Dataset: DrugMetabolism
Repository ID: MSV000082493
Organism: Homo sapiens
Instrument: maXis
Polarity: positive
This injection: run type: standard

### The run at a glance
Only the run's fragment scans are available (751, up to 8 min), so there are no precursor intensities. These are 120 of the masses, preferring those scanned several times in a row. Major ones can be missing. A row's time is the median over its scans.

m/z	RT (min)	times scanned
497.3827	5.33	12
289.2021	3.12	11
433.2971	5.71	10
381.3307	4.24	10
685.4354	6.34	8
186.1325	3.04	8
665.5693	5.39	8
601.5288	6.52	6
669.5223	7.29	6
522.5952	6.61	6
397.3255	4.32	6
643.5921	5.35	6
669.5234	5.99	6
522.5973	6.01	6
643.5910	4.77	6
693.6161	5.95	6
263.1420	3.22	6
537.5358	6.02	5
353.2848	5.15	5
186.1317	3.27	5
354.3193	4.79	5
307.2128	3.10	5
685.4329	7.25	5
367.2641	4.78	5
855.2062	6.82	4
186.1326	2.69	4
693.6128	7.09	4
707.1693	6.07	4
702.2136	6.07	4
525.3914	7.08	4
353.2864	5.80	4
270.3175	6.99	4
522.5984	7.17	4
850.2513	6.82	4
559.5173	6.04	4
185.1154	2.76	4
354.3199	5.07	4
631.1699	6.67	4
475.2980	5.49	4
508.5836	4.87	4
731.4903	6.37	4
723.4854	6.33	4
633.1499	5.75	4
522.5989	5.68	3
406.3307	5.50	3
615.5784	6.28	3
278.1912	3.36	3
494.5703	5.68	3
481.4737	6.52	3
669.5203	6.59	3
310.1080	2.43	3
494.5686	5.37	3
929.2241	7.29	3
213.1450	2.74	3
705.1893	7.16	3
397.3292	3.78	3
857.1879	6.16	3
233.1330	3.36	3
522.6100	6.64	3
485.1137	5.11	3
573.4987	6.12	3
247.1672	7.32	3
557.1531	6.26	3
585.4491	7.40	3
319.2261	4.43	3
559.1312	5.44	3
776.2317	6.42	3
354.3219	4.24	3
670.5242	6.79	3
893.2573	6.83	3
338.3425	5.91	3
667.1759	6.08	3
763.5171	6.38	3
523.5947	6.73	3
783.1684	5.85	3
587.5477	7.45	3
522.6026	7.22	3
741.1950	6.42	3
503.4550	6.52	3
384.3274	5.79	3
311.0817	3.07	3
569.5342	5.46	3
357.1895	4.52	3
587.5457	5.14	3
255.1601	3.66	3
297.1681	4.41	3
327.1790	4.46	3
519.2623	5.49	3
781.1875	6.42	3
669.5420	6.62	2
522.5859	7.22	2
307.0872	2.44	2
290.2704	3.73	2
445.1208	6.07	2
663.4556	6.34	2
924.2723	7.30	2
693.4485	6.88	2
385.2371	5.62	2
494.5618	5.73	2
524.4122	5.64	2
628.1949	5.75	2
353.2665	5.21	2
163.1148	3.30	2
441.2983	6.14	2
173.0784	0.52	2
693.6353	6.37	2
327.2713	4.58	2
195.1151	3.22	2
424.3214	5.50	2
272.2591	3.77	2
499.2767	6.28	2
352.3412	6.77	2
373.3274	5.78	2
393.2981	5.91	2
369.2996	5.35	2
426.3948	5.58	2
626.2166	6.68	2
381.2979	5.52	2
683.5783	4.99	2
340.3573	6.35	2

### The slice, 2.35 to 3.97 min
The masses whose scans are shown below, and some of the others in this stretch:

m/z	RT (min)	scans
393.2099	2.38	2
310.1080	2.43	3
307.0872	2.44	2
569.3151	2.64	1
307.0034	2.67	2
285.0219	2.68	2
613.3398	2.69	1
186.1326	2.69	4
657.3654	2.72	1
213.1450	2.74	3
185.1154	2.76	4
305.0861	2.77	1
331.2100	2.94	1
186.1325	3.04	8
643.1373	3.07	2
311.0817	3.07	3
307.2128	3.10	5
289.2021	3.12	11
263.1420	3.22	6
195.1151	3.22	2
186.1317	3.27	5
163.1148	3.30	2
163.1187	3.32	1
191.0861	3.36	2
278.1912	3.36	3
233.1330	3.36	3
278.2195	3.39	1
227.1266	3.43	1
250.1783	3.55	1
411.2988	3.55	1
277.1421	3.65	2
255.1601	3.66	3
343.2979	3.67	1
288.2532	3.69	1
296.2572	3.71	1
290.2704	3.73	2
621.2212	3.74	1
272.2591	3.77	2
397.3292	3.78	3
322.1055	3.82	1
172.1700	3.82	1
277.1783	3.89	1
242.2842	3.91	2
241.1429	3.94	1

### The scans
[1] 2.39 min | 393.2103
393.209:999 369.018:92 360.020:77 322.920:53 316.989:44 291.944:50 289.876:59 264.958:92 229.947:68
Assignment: Composition C16H34NaO9+; not identified further. Another ion of the same compound would help confirm this.

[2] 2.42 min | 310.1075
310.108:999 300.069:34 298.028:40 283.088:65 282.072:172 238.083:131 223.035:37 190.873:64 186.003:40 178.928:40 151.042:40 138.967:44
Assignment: Ion formula probably C18H16NO4+. A better scan would help confirm this.

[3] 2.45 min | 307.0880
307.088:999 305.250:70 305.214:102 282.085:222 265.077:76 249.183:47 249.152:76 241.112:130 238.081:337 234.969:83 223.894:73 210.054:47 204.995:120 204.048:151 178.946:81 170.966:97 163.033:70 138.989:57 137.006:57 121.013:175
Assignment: Ion formula probably C13H15N4O3S+. A better scan would help confirm this.

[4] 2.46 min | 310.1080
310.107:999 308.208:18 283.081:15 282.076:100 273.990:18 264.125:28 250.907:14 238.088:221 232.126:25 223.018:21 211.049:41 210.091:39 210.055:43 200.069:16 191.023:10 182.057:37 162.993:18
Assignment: Ion formula probably C18H16NO4+. A better scan would help confirm this.

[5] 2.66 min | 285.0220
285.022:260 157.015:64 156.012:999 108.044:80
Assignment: Best structure, with high confidence: Sulfachloropyridazine, Nc1ccc(S(=O)(=O)Nc2ccc(Cl)nn2)cc1 (C10H9ClN4O2S, [M+H]+). Class: Benzene and substituted derivatives.
Candidates for C10H9ClN4O2S [M+H]+, with the chance of each: Sulfachloropyridazine, Nc1ccc(S(=O)(=O)Nc2ccc(Cl)nn2)cc1 (91%); Sulfaclozine, Nc1ccc(S(=O)(=O)Nc2cncc(Cl)n2)cc1 (4%); none of these (5%)
Peak formulas, by exact mass: 108.044: C6H6NO+; 156.012: C6H6NO2S+; 285.022: C10H10ClN4O2S+ precursor

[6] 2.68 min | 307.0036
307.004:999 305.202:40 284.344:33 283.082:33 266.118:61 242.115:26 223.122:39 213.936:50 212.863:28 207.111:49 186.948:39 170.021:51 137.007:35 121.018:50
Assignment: Comes out with scan 5, and the two masses fit one molecule, C10H9ClN4O2S, as [M+H]+ there and [M+Na]+ here. So this ion is probably C10H9ClN4NaO2S+.

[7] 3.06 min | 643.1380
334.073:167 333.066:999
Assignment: Ion formula probably C24H28N8NaO8S2+.

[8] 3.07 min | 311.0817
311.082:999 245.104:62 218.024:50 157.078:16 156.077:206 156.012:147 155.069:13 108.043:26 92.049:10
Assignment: Putatively Sulfadimethoxine (C12H14N4O4S, [M+H]+): COc1cc(NS(=O)(=O)c2ccc(N)cc2)nc(OC)n1.
Peak formulas, by exact mass: 92.049: C6H6N+; 108.043: C6H6NO+; 155.069: C8H11O3+; 156.012: C6H6NO2S+; 156.077: C6H10N3O2+; 245.104: C12H13N4O2+ (loss of H2O2S); 311.082: C12H15N4O4S+ precursor

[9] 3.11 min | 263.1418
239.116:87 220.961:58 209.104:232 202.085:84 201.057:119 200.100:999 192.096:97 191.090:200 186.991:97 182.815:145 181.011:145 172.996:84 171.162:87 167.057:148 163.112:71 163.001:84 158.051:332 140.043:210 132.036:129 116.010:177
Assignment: Ion formula probably C17H20NaO+. Another ion of the same compound would help confirm this. Some main peaks are unassigned, so the spectrum may be mixed.

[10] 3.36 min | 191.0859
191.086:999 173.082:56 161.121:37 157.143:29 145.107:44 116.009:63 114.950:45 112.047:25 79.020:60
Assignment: Ion formula probably C15H11+. May be an in-source fragment.

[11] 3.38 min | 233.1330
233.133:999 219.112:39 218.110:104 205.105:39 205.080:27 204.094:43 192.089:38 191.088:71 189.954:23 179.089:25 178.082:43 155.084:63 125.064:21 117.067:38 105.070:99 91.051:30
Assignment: Composition C18H17+; not identified further. A better scan would help confirm this.

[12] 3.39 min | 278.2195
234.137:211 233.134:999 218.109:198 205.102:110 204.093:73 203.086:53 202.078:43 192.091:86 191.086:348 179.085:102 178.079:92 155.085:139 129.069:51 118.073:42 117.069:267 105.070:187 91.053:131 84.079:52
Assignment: Low-mass fragments fit 105.070 C8H9+, 84.079 C5H10N+.

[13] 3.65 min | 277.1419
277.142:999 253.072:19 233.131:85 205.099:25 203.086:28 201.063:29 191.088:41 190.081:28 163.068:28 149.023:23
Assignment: Ion formula probably C16H21O4+. A better scan would help confirm this.

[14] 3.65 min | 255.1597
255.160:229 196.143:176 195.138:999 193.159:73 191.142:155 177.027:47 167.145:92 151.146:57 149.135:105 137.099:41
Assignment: Likely formula C14H22O4 ([M+H]+, ion C14H23O4+).
Peak formulas, by exact mass: 151.146: C11H19+; 191.142: C13H19O+ (loss of CH2O2 + H2O); 193.159: C13H21O+ (loss of CH2O3); 195.138: C12H19O2+ (loss of C2H4O2); 255.160: C14H23O4+ precursor

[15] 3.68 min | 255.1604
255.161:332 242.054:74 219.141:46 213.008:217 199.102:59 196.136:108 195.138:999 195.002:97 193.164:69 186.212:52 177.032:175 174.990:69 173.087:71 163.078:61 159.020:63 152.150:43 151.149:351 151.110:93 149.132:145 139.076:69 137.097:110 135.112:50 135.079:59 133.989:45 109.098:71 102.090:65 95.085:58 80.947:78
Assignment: Likely formula C14H22O4 ([M+H]+, ion C14H23O4+). A better scan would help confirm this.
Peak formulas, by exact mass: 95.085: C7H11+; 135.079: C9H11O+; 137.097: C9H13O+; 139.076: C8H11O2+; 149.132: C11H17+; 151.110: C10H15O+; 151.149: C11H19+; 195.138: C12H19O2+ (loss of C2H4O2)

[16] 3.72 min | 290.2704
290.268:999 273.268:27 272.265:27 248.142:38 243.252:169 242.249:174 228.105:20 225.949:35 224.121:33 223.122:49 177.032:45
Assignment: Ion formula probably C16H36NO3+. A better scan would help confirm this.

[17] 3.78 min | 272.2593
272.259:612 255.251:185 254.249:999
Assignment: Composition C16H34NO2+; not identified further. A better scan would help confirm this.
Peak formulas, by exact mass: 254.249: C16H32NO+ (loss of H2O); 272.259: C16H34NO2+ precursor

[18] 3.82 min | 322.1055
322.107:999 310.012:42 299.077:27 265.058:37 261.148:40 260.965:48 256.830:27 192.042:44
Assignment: Ion formula probably C17H17NNaO4+. Another ion of the same compound would help confirm this.

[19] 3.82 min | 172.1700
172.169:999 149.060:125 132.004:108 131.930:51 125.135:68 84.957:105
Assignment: Ion formula probably C10H22NO+.

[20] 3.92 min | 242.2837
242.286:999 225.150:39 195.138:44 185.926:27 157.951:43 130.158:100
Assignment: Composition C16H36N+; not identified further.

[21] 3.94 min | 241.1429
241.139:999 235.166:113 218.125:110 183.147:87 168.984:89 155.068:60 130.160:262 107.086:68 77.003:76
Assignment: Low-mass fragments fit 107.086 C8H11+.

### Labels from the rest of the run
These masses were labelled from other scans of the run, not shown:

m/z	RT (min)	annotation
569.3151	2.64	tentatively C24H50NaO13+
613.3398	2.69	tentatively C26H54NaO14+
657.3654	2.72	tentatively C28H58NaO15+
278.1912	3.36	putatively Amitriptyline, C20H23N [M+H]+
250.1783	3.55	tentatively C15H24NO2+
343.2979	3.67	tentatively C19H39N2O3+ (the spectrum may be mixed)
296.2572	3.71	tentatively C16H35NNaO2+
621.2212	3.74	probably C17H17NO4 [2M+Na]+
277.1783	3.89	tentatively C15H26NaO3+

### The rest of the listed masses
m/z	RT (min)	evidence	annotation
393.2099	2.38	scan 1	probably C16H34NaO9+
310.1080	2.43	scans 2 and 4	tentatively C18H16NO4+
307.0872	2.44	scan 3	tentatively C13H15N4O3S+
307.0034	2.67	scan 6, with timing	probably [M+Na]+ of the molecule that gives 285.0219 (Sulfachloropyridazine), often an added standard
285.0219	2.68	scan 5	Sulfachloropyridazine, C10H9ClN4O2S [M+H]+, often an added standard
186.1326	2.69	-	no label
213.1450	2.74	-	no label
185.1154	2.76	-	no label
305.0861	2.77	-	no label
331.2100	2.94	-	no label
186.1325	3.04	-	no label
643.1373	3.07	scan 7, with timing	probably [2M+Na]+ of the molecule that gives 311.0817 (putatively Sulfadimethoxine), often an added standard
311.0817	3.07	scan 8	putatively Sulfadimethoxine, C12H14N4O4S [M+H]+, often an added standard
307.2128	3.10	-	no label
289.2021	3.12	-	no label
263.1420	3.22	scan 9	tentatively C17H20NaO+ (the spectrum may be mixed)
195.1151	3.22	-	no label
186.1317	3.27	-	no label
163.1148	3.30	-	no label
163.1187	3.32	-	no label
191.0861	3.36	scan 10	tentatively C15H11+
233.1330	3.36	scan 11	probably C18H17+
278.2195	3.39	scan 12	no label
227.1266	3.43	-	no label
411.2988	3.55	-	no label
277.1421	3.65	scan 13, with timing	tentatively C16H21O4+, though it may just be [M+Na]+ of the molecule that gives 255.1601 (C14H22O4)
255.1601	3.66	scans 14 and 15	probably C14H22O4 [M+H]+
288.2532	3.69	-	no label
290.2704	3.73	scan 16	tentatively C16H36NO3+
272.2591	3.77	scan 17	probably C16H34NO2+
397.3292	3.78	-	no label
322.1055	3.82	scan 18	tentatively C17H17NNaO4+
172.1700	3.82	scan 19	tentatively C10H22NO+
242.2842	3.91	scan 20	probably C16H36N+
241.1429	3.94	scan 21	no label

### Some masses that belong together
- At 2.68 min, 2 masses probably come from one molecule, Sulfachloropyridazine (C10H9ClN4O2S), often an added standard: 285.0219 [M+H]+ and 307.0034 [M+Na]+.
- At 3.07 min, 2 masses probably come from one molecule, putatively Sulfadimethoxine (C12H14N4O4S), often an added standard: 311.0817 [M+H]+ and 643.1373 [2M+Na]+.